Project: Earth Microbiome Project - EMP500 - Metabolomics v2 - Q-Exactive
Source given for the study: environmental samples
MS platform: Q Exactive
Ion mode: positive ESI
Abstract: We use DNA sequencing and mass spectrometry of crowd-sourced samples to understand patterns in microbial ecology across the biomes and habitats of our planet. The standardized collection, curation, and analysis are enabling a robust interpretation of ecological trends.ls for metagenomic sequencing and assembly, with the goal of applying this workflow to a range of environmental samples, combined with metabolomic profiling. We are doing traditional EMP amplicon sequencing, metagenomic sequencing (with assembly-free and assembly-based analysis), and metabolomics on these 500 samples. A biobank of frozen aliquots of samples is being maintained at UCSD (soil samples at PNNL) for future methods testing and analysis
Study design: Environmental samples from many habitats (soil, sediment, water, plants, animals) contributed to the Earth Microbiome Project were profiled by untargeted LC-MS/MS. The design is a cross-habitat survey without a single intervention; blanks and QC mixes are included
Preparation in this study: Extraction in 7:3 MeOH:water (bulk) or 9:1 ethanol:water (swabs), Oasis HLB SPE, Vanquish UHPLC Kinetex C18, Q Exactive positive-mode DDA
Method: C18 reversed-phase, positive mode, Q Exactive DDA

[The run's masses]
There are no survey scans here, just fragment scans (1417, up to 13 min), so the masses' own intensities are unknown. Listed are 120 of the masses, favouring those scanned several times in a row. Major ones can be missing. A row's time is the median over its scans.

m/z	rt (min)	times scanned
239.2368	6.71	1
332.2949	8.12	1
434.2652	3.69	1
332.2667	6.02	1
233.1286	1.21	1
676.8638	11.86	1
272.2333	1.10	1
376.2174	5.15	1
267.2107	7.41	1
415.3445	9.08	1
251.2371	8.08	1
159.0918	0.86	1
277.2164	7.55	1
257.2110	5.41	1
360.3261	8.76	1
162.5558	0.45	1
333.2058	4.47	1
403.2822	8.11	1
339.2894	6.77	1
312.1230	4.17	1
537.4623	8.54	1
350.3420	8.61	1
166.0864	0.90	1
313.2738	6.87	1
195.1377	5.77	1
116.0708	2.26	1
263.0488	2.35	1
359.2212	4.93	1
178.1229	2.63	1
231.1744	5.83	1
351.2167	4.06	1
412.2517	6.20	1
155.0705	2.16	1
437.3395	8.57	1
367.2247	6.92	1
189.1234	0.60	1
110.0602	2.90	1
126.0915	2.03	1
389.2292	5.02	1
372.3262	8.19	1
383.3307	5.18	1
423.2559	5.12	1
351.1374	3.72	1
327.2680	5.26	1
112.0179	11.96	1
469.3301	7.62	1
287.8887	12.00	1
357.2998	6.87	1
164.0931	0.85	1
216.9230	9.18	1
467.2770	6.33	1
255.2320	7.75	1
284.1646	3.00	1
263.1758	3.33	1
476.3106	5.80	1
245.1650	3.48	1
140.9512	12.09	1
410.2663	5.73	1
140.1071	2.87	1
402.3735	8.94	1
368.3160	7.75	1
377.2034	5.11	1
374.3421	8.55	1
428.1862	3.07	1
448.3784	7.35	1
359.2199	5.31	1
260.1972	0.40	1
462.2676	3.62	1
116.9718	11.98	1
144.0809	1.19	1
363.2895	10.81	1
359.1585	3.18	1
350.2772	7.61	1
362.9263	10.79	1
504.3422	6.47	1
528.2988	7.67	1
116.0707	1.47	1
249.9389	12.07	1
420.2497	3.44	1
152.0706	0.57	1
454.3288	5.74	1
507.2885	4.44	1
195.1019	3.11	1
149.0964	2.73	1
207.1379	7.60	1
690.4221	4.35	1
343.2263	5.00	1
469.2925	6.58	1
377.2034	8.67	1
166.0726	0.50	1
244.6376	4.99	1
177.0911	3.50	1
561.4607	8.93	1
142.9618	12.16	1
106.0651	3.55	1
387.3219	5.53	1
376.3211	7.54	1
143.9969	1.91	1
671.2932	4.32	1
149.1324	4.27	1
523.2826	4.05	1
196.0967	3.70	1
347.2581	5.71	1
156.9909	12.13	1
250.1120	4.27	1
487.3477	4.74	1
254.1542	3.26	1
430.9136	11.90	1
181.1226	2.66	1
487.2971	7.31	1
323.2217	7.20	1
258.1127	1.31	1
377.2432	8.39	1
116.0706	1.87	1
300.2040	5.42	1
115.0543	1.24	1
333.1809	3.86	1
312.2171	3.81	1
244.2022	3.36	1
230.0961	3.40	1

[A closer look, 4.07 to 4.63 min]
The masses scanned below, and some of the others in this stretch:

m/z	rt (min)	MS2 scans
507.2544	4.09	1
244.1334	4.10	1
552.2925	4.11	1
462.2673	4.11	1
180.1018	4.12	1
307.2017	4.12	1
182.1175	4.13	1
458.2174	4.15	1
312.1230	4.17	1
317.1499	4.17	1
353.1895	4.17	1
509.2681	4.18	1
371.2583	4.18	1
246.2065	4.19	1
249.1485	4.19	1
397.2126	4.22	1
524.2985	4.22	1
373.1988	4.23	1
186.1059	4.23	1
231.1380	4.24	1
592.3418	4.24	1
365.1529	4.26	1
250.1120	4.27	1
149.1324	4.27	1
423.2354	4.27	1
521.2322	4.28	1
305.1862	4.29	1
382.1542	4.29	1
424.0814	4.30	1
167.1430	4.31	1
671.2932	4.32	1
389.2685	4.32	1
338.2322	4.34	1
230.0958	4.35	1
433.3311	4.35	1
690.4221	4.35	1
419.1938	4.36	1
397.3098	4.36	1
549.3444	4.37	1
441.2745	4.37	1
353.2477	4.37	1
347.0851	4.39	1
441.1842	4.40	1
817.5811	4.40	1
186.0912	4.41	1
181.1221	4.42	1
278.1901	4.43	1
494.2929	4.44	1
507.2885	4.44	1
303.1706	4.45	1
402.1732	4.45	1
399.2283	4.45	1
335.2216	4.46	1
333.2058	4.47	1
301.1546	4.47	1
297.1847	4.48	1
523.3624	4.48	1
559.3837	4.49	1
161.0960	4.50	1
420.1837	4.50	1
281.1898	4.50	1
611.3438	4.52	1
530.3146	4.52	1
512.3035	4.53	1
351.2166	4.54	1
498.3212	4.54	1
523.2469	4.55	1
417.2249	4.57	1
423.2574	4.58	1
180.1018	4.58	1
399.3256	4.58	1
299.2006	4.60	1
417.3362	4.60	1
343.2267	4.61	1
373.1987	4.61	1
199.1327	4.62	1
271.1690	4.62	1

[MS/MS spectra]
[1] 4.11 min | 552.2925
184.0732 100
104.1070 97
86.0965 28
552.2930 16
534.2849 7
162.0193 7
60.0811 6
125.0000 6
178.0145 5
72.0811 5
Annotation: Low-mass fragments fit 104.1070 C5H14NO+, 86.0965 C5H12N+, 60.0811 C3H10N+. Often a marker: 104.1070 (choline); isomers are possible.

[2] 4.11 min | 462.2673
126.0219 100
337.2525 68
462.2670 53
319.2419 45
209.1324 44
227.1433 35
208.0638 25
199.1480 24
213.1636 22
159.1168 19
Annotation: Best ion formula, uncertain: C26H40NO4S+. (p = 0.64).
Peaks: 126.0219 = C2H8NO3S+; 159.1168 = C12H15+; 199.1480 = C15H19+; 208.0638 = C7H14NO4S+; 209.1324 = C16H17+; 213.1636 = C16H21+; 227.1433 = C16H19O+; 319.2419 = C24H31+; 337.2525 = C24H33O+; 462.2670 = precursor

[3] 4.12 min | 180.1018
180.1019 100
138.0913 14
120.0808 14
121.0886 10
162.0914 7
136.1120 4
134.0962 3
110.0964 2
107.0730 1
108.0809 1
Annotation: Ion formula C10H14NO2+; adduct and structure open. (p = 0.99).
Peaks: 108.0809 = C7H10N+ loss of C3H4O2; 110.0964 = C7H12N+ loss of C3H2O2; 120.0808 = C8H10N+ loss of C2H4O2; 121.0886 = C8H11N+•; 134.0962 = C9H12N+ loss of CH2O2; 136.1120 = C9H14N+ loss of CO2; 138.0913 = C8H12NO+ loss of C2H2O; 162.0914 = C10H12NO+ loss of H2O; 180.1019 = precursor

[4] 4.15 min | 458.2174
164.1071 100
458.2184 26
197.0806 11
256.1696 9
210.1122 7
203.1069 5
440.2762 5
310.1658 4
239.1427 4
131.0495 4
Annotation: Best ion formula, uncertain: C25H32NO7+. (p = 0.56).
Ranked candidates for C25H31NO7 [M+H]+: CC(OCc1ccccc1)C(NC(=O)OC(C)(C)C)C(=O)OCc1ccc(CC(=O)O)cc1 31%; CC(C)(C)OC(=O)NC(CCOCc1ccccc1)C(=O)OCc1ccc(CC(=O)O)cc1 9%; none of these 60%
Peaks: 131.0495 = C9H7O+; 164.1071 = C10H14NO+; 197.0806 = C10H13O4+; 203.1069 = C13H15O2+; 210.1122 = C11H16NO3+; 239.1427 = C17H19O+; 256.1696 = C17H22NO+; 310.1658 = C16H24NO5+; 458.2184 = precursor

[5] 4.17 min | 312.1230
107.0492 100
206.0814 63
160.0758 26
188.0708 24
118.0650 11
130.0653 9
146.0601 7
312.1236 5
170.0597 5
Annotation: Ion formula C18H18NO4+; adduct and structure open. (p = 1.00). Class: Indoles and derivatives.
Peaks: 107.0492 = C7H7O+; 118.0650 = C8H8N+; 130.0653 = C9H8N+; 146.0601 = C9H8NO+; 160.0758 = C10H10NO+; 170.0597 = C11H8NO+; 188.0708 = C11H10NO2+; 206.0814 = C11H12NO3+; 312.1236 = precursor

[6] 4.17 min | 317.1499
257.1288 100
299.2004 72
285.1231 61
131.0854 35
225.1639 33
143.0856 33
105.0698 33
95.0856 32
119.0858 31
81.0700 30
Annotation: Likely formula C17H20N2O4 ([M+H]+, ion C17H21N2O4+). This scan alone may not settle the call. (p = 0.79).
Peaks: 81.0700 = C6H9+; 95.0856 = C7H11+; 105.0698 = C8H9+; 119.0858 = C9H11+; 131.0854 = C10H11+; 143.0856 = C11H11+; 257.1288 = C15H17N2O2+ loss of C2H4O2; 285.1231 = C16H17N2O3+ loss of CH4O

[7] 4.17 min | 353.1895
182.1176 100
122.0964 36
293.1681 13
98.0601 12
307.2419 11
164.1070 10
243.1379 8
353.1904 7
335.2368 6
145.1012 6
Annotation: Formula C18H28N2O3S ([M+H]+), rings plus double bonds: 6. No structure assigned.
Peaks: 98.0601 = C5H8NO+; 122.0964 = C8H12N+; 145.1012 = C11H13+; 164.1070 = C10H14NO+; 182.1176 = C10H16NO2+; 243.1379 = C16H19O2+; 293.1681 = C16H25N2OS+ loss of C2H4O2; 353.1904 = precursor

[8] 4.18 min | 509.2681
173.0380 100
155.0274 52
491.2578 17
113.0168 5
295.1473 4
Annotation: Best ion formula, uncertain: C26H41N2O6S+. (p = 0.81).
Peaks: 113.0168 = C4H5N2S+; 155.0274 = C6H7N2OS+; 295.1473 = C15H23N2O2S+; 491.2578 = C26H39N2O5S+ loss of H2O

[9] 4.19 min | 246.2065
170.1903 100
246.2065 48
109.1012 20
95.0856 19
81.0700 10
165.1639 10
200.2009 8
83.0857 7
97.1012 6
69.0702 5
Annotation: Likely formula C13H27NO3 ([M+H]+, ion C13H28NO3+). (p = 0.94).
Peaks: 69.0702 = C5H9+; 81.0700 = C6H9+; 83.0857 = C6H11+; 95.0856 = C7H11+; 97.1012 = C7H13+; 109.1012 = C8H13+; 165.1639 = C12H21+; 170.1903 = C11H24N+ loss of C2H4O3; 200.2009 = C12H26NO+ loss of CH2O2; 246.2065 = precursor

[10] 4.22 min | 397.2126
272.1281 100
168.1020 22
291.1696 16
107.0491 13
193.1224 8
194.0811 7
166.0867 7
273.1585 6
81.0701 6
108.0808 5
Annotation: Likely formula C23H28N2O4 ([M+H]+, ion C23H29N2O4+). (p = 0.77). Class: Cinnamic acids and derivatives. This scan alone may not settle the call.
Ranked candidates for C23H28N2O4 [M+H]+: COc1cc(CCC(=O)NCCCCNC(=O)C=Cc2ccccc2)ccc1O (in silico) 16%; none of these 84%
Peaks: 81.0701 = C6H9+; 107.0491 = C7H7O+; 108.0808 = C7H10N+; 166.0867 = C9H12NO2+; 168.1020 = C9H14NO2+; 193.1224 = C12H17O2+; 194.0811 = C10H12NO3+; 272.1281 = C16H18NO3+; 291.1696 = C16H23N2O3+

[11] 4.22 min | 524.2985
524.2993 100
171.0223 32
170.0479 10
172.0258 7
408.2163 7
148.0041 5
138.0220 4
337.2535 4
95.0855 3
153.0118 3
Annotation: Best ion formula, uncertain: C29H43NNaO6+. Another ion of the same compound would help confirm this. (p = 0.82).
Peaks: 95.0855 = C7H11+; 337.2535 = C24H33O+; 524.2993 = precursor

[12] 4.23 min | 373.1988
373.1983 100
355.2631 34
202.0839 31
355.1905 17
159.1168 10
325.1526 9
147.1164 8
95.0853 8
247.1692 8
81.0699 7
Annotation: Likely formula C20H30O5 ([M+Na]+, ion C20H30NaO5+). (p = 0.80).
Peaks: 81.0699 = C6H9+; 95.0853 = C7H11+; 147.1164 = C11H15+; 159.1168 = C12H15+; 247.1692 = C16H23O2+; 373.1983 = precursor

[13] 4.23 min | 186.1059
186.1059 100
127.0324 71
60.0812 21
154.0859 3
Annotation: Ion formula C8H16N3S+; adduct and structure open. (p = 1.00).
Ranked candidates for C8H16N3S [M]+: C[N+](C)(C)CCc1c[nH]c(=S)[nH]1 26%; none of these 74%
Peaks: 60.0812 = C3H10N+; 127.0324 = C5H7N2S+ loss of C3H9N; 186.1059 = precursor

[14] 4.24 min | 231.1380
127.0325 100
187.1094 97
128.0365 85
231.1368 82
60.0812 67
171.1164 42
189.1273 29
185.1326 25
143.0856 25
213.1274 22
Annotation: Ion formula C15H19O2+; adduct and structure open.

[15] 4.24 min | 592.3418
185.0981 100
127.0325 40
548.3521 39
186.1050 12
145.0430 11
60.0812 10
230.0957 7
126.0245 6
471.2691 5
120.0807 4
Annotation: Precursor loses CO2 to 548.3521. Low-mass fragments fit 60.0812 C3H10N+.

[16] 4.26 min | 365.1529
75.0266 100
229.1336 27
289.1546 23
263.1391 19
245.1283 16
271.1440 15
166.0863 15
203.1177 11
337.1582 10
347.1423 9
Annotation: Likely formula C18H24N2O4S ([M+H]+, ion C18H25N2O4S+). (p = 0.77).
Peaks: 75.0266 = C3H7S+; 166.0863 = C9H12NO2+; 203.1177 = C12H15N2O+; 229.1336 = C14H17N2O+; 245.1283 = C14H17N2O2+; 263.1391 = C14H19N2O3+; 271.1440 = C16H19N2O2+ loss of C2H6O2S; 289.1546 = C16H21N2O3+ loss of C2H4OS; 337.1582 = C17H25N2O3S+ loss of CO; 347.1423 = C18H23N2O3S+ loss of H2O

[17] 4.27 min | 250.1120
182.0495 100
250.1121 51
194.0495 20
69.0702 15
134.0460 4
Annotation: Ion formula C11H16N5S+; adduct and structure open. (p = 1.00).
Peaks: 69.0702 = C5H9+; 134.0460 = C5H4N5+; 182.0495 = C6H8N5S+ loss of C5H8; 194.0495 = C7H8N5S+ loss of C4H8; 250.1121 = precursor

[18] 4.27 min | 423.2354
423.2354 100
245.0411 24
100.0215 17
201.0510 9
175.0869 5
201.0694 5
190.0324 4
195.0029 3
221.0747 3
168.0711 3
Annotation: Best ion formula, uncertain: C21H36NaO7+. Another ion of the same compound would help confirm this.

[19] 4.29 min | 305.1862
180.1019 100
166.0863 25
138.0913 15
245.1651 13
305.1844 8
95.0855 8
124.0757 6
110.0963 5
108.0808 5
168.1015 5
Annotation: Ion formula C17H25N2O3+; adduct and structure open. (p = 0.98).
Peaks: 95.0855 = C7H11+; 108.0808 = C7H10N+; 110.0963 = C7H12N+; 124.0757 = C7H10NO+; 138.0913 = C8H12NO+; 166.0863 = C9H12NO2+; 168.1015 = C9H14NO2+; 180.1019 = C10H14NO2+; 245.1651 = C15H21N2O+ loss of C2H4O2; 305.1844 = precursor

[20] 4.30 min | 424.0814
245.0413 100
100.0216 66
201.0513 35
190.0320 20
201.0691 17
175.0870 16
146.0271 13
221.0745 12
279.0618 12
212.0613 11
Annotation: Ranked ion formulas (unconfirmed): C17H18N3O8S+ 0.59. The first would be C17H17N3O8S as [M+H]+. Under C17H18N3O8S+: assigned ions: 279.0618 C12H11N2O6+, 245.0413 C8H9N2O7+, 221.0745 C11H13N2OS+, 201.0513 C7H9N2O5+, 190.0320 C10H8NOS+, 175.0870 C10H11N2O+, 146.0271 C5H8NO2S+, 100.0216 C4H6NS+.

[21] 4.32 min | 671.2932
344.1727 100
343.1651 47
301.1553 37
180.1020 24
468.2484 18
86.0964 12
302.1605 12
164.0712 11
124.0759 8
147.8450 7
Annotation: Low-mass fragments fit 124.0759 C7H10NO+, 86.0964 C5H12N+.

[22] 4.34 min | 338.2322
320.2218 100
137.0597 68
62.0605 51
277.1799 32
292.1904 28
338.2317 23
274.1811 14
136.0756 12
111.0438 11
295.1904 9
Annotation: Likely formula C19H31NO4 ([M+H]+, ion C19H32NO4+). (p = 0.75).
Peaks: 62.0605 = C2H8NO+; 111.0438 = C6H7O2+; 136.0756 = C8H10NO+; 137.0597 = C8H9O2+; 274.1811 = C17H24NO2+; 277.1799 = C17H25O3+ loss of C2H7NO; 292.1904 = C17H26NO3+ loss of C2H6O; 295.1904 = C17H27O4+ loss of C2H5N; 320.2218 = C19H30NO3+ loss of H2O; 338.2317 = precursor

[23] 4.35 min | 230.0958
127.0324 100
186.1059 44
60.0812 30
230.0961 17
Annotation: [M+H]+ of Ergothioneine (C9H15N3O2S); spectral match. [nH]1cc(CC(C(=O)[O-])[N+](C)(C)C)[nH]c1=S Isomers are not excluded.
Peaks: 60.0812 = C3H10N+ protonated trimethylamine; 127.0324 = C5H7N2S+; 186.1059 = C8H16N3S+ loss of CO2; 230.0961 = precursor

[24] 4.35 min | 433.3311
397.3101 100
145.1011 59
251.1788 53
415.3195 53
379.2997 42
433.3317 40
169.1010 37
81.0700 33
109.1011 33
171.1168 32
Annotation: Level 3: related to the [M+H]+ ion of 3a,7k-chenodeoxy-cholic-acid, CC(CCC(=O)O)C1CCC2C3C(=O)CC4CC(O)CCC4(C)C3CCC12C, with +C3H6 (+42.0470 Da). So [M+H]+ of C27H44O4. The formula is firmer than the structure.
Peaks: 81.0700 = C6H9+; 109.1011 = C8H13+; 145.1011 = C11H13+; 171.1168 = C13H15+; 379.2997 = C27H39O+ loss of 3 H2O; 397.3101 = C27H41O2+ loss of 2 H2O; 415.3195 = C27H43O3+ loss of H2O; 433.3317 = precursor

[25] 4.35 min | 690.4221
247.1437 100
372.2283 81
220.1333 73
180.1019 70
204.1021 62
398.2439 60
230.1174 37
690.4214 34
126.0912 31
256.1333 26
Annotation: Low-mass fragments fit 126.0912 C7H12NO+.

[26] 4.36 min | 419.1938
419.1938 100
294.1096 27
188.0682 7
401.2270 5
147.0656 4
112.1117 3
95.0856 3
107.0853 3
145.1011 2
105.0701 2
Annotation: Best ion formula, uncertain: C23H28N2NaO4+. (p = 0.60).
Peaks: 95.0856 = C7H11+; 105.0701 = C8H9+; 107.0853 = C8H11+; 112.1117 = C7H14N+; 145.1011 = C11H13+; 147.0656 = C6H11O4+; 188.0682 = C9H11NNaO2+; 294.1096 = C16H17NNaO3+; 419.1938 = precursor

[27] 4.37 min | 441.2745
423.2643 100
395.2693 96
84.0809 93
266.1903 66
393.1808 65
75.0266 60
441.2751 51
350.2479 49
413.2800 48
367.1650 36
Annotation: Ion formula C26H37N2O4+; adduct and structure open. (p = 0.97).
Peaks: 84.0809 = C5H10N+; 266.1903 = C19H24N+; 350.2479 = C24H32NO+ loss of C2H5NO3; 395.2693 = C25H35N2O2+ loss of CH2O2; 413.2800 = C25H37N2O3+ loss of CO; 423.2643 = C26H35N2O3+ loss of H2O; 441.2751 = precursor

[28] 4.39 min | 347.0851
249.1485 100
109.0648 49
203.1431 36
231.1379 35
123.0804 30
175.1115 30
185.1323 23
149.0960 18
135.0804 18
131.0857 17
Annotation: Low-mass fragments fit 135.0804 C9H11O+, 131.0857 C10H11+, 123.0804 C8H11O+, 109.0648 C7H9O+.

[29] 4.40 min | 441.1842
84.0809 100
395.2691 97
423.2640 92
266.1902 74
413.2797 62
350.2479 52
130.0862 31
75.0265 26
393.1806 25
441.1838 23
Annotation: Precursor loses CH4S to 393.1806. Low-mass fragments fit 130.0862 C6H12NO2+, 84.0809 C5H10N+. Often a marker: 84.0809 (lysine or pipecolate immonium); isomers are possible.

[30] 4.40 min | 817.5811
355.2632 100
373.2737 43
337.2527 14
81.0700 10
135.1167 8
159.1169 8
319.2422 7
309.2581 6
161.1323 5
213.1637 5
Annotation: Ion formula C48H81O10+; adduct and structure open. (p = 1.00). Class: Steroids and steroid derivatives.
Peaks: 81.0700 = C6H9+; 135.1167 = C10H15+; 159.1169 = C12H15+; 161.1323 = C12H17+; 213.1637 = C16H21+; 309.2581 = C23H33+; 319.2422 = C24H31+; 337.2527 = C24H33O+; 355.2632 = C24H35O2+; 373.2737 = C24H37O3+

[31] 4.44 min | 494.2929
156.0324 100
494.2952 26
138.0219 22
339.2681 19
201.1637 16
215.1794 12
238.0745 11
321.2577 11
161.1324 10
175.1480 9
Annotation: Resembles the [M+H-2H2O]+ spectrum of (((7a,12b)-7,12-dihydroxy-24-oxocholan-24-yl)amino)ethanesulfonic acid (CC(CCC(=O)NCCS(=O)(=O)O)C1CCC2C3C(O)CC4CCCCC4(C)C3CC(O)C12C, m/z 464.2829); the precursor differs by +CH2O. That gives C27H44NO5S+. The link is tentative.
Peaks: 138.0219 = C3H8NO3S+; 156.0324 = C3H10NO4S+; 161.1324 = C12H17+; 175.1480 = C13H19+; 201.1637 = C15H21+; 215.1794 = C16H23+; 238.0745 = C8H16NO5S+; 321.2577 = C24H33+; 339.2681 = C24H35O+; 494.2952 = precursor

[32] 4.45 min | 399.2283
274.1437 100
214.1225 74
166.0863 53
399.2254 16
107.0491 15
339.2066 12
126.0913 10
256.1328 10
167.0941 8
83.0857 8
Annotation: Likely formula C23H30N2O4 ([M+H]+, ion C23H31N2O4+). (p = 0.72).
Peaks: 83.0857 = C6H11+; 107.0491 = C7H7O+; 126.0913 = C7H12NO+; 166.0863 = C9H12NO2+; 214.1225 = C14H16NO+; 256.1328 = C16H18NO2+; 274.1437 = C16H20NO3+; 339.2066 = C21H27N2O2+ loss of C2H4O2; 399.2254 = precursor

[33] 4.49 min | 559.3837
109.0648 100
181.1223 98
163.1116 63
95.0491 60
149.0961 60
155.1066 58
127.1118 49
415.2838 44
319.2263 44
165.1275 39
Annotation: Low-mass fragments fit 165.1275 C11H17O+, 163.1116 C11H15O+, 155.1066 C9H15O2+, 149.0961 C10H13O+, 127.1118 C8H15O+, 109.0648 C7H9O+, 95.0491 C6H7O+.

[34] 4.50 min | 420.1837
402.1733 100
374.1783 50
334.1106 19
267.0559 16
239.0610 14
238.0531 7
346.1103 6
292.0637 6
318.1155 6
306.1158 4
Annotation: Precursor loses H2O to 402.1733, CH2O2 to 374.1783. Ranked ion formulas (unconfirmed): C22H30NO5S+ 0.87. The first would be C22H29NO5S as [M+H]+. Under C22H30NO5S+: assigned product ions: 402.1733 C22H28NO4S+, 374.1783 C21H28NO3S+, 346.1103 C18H20NO4S+, 334.1106 C17H20NO4S+, 318.1155 C17H20NO3S+, 306.1158 C16H20NO3S+, 292.0637 C14H14NO4S+, 238.0531 C11H12NO3S+.

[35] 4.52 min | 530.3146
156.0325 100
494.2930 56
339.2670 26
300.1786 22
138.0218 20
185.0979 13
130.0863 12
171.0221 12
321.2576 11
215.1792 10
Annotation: Likely formula C27H47NO7S ([M+H]+, ion C27H48NO7S+). (p = 0.94). Class: Steroids and steroid derivatives.
Ranked candidates for C27H47NO7S [M+H]+: CC(CCC(=O)NC(CO)CS(=O)(=O)O)C1CCC2C3CCC4CC(O)CCC4(C)C3CC(O)C12C 11%; CC(CCC(=O)NC(CO)CS(=O)(=O)O)C1CCC2C3C(O)CC4CC(O)CCC4(C)C3CCC12C (in silico) 5%; none of these 84%
Peaks: 130.0863 = C6H12NO2+; 138.0218 = C3H8NO3S+; 156.0325 = C3H10NO4S+; 215.1792 = C16H23+; 321.2576 = C24H33+; 494.2930 = C27H44NO5S+ loss of 2 H2O

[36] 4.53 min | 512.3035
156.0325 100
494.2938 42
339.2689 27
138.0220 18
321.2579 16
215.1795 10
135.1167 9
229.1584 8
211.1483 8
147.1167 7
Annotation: Elutes with scan 35, and the two masses fit one molecule, C27H47NO7S, as [M+H]+ there and [M+H-H2O]+ here. The ion is then C27H46NO6S+.
Peaks: 135.1167 = C10H15+; 138.0220 = C3H8NO3S+; 147.1167 = C11H15+; 156.0325 = C3H10NO4S+; 211.1483 = C16H19+; 215.1795 = C16H23+; 229.1584 = C16H21O+; 321.2579 = C24H33+; 339.2689 = C24H35O+; 494.2938 = C27H44NO5S+ loss of H2O

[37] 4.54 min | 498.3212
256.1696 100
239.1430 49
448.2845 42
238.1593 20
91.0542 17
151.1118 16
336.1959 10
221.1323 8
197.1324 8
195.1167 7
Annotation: Ion formula C30H44NO5+; adduct and structure open. (p = 0.92).
Peaks: 91.0542 = C7H7+; 151.1118 = C10H15O+; 195.1167 = C15H15+; 197.1324 = C15H17+; 221.1323 = C17H17+; 238.1593 = C17H20N+; 239.1430 = C17H19O+; 256.1696 = C17H22NO+; 336.1959 = C22H26NO2+; 448.2845 = C29H38NO3+

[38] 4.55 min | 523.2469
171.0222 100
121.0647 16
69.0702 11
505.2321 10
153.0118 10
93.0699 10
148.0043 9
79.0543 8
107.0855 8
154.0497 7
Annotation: Low-mass fragments fit 154.0497 C7H8NO3+, 121.0647 C8H9O+, 107.0855 C8H11+, 93.0699 C7H9+, 79.0543 C6H7+, 69.0702 C5H9+. Ranked ion formulas (unconfirmed): C26H39N2O7S+ 0.41.

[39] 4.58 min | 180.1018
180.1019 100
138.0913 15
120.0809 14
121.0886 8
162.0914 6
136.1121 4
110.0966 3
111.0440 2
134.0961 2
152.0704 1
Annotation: Ion formula C10H14NO2+; adduct and structure open. (p = 0.99).
Peaks: 110.0966 = C7H12N+ loss of C3H2O2; 111.0440 = C6H7O2+ loss of C4H7N; 120.0809 = C8H10N+ loss of C2H4O2; 121.0886 = C8H11N+•; 134.0961 = C9H12N+ loss of CH2O2; 136.1121 = C9H14N+ loss of CO2; 138.0913 = C8H12NO+ loss of C2H2O; 152.0704 = C8H10NO2+ loss of C2H4; 162.0914 = C10H12NO+ loss of H2O; 180.1019 = precursor

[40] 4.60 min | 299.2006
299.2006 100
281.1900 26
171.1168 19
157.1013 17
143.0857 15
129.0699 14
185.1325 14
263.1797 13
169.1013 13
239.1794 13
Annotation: Ion formula C20H27O2+; adduct and structure open. (p = 1.00).
Peaks: 129.0699 = C10H9+; 143.0857 = C11H11+; 157.1013 = C12H13+; 169.1013 = C13H13+; 171.1168 = C13H15+; 185.1325 = C14H17+; 239.1794 = C18H23+ loss of C2H4O2; 263.1797 = C20H23+ loss of 2 H2O; 281.1900 = C20H25O+ loss of H2O; 299.2006 = precursor

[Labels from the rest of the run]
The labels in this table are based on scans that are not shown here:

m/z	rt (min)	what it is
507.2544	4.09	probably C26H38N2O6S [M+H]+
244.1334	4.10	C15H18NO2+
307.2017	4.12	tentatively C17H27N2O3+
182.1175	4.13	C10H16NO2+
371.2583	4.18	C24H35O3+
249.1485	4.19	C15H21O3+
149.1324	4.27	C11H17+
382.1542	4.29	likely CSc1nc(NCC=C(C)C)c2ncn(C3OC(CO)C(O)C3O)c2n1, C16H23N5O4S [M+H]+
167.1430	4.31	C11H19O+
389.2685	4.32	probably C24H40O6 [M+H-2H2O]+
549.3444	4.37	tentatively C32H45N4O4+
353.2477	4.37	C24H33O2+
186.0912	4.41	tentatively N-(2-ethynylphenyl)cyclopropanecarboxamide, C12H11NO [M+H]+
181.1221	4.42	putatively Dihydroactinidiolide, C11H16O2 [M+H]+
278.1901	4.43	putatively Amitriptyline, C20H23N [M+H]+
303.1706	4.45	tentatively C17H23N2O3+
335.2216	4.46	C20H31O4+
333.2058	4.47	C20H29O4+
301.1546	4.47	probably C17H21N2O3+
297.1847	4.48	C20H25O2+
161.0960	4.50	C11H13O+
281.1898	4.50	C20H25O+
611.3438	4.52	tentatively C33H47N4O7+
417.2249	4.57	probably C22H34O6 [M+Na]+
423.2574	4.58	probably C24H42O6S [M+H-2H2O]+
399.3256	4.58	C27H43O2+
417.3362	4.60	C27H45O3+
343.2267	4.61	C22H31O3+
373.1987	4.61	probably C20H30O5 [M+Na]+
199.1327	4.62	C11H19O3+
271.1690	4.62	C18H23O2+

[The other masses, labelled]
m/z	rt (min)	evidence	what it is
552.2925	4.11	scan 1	not assigned
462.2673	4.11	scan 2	tentatively C26H40NO4S+
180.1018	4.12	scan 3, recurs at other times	C10H14NO2+ (perhaps background, or a peak's tail)
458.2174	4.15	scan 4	tentatively C25H32NO7+
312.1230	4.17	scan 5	C18H18NO4+
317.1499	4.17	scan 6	probably C17H20N2O4 [M+H]+
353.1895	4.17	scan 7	probably C18H28N2O3S [M+H]+
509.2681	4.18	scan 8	tentatively C26H41N2O6S+
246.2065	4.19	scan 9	probably C13H27NO3 [M+H]+
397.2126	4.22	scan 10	probably C23H28N2O4 [M+H]+
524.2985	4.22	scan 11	tentatively C29H43NNaO6+
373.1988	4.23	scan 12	probably C20H30O5 [M+Na]+
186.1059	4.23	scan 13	C8H16N3S+
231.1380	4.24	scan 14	probably C15H19O2+
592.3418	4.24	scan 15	not assigned
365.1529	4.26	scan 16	probably C18H24N2O4S [M+H]+
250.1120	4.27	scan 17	C11H16N5S+
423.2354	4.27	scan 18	tentatively C21H36NaO7+
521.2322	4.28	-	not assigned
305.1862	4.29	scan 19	C17H25N2O3+
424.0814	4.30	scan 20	not assigned
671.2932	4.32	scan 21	not assigned
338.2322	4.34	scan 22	probably C19H31NO4 [M+H]+
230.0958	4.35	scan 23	putatively Ergothioneine, C9H15N3O2S [M+H]+
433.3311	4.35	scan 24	probably C27H44O4 [M+H]+
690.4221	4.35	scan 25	not assigned
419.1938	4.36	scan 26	tentatively C23H28N2NaO4+
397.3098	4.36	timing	probably [M+H-2H2O]+ of the molecule that gives 433.3311 (C27H44O4)
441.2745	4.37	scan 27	C26H37N2O4+
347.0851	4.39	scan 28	not assigned
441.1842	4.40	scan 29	not assigned
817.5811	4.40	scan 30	C48H81O10+
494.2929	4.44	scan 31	C27H44NO5S+
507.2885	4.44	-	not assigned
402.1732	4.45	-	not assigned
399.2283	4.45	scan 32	probably C23H30N2O4 [M+H]+
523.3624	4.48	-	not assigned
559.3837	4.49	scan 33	not assigned
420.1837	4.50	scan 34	not assigned
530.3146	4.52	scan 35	probably C27H47NO7S [M+H]+
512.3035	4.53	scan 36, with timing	probably [M+H-H2O]+ of the molecule that gives 530.3146 (C27H47NO7S)
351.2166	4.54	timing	probably [M+H]+ of the molecule that gives 373.1987 (C20H30O5)
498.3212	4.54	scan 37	C30H44NO5+
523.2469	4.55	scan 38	not assigned
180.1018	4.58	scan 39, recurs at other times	C10H14NO2+ (perhaps background, or a peak's tail)
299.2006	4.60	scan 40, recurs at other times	C20H27O2+ (perhaps background, or a peak's tail)

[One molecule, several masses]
- At 4.35 min, 2 masses probably come from one molecule, C27H44O4: 433.3311 [M+H]+ and 397.3098 [M+H-2H2O]+.
- At 4.52 min, 2 masses probably come from one molecule, C27H47NO7S: 530.3146 [M+H]+ and 512.3035 [M+H-H2O]+.
- At 4.61 min, 2 masses probably come from one molecule, C20H30O5: 373.1987 [M+Na]+ and 351.2166 [M+H]+.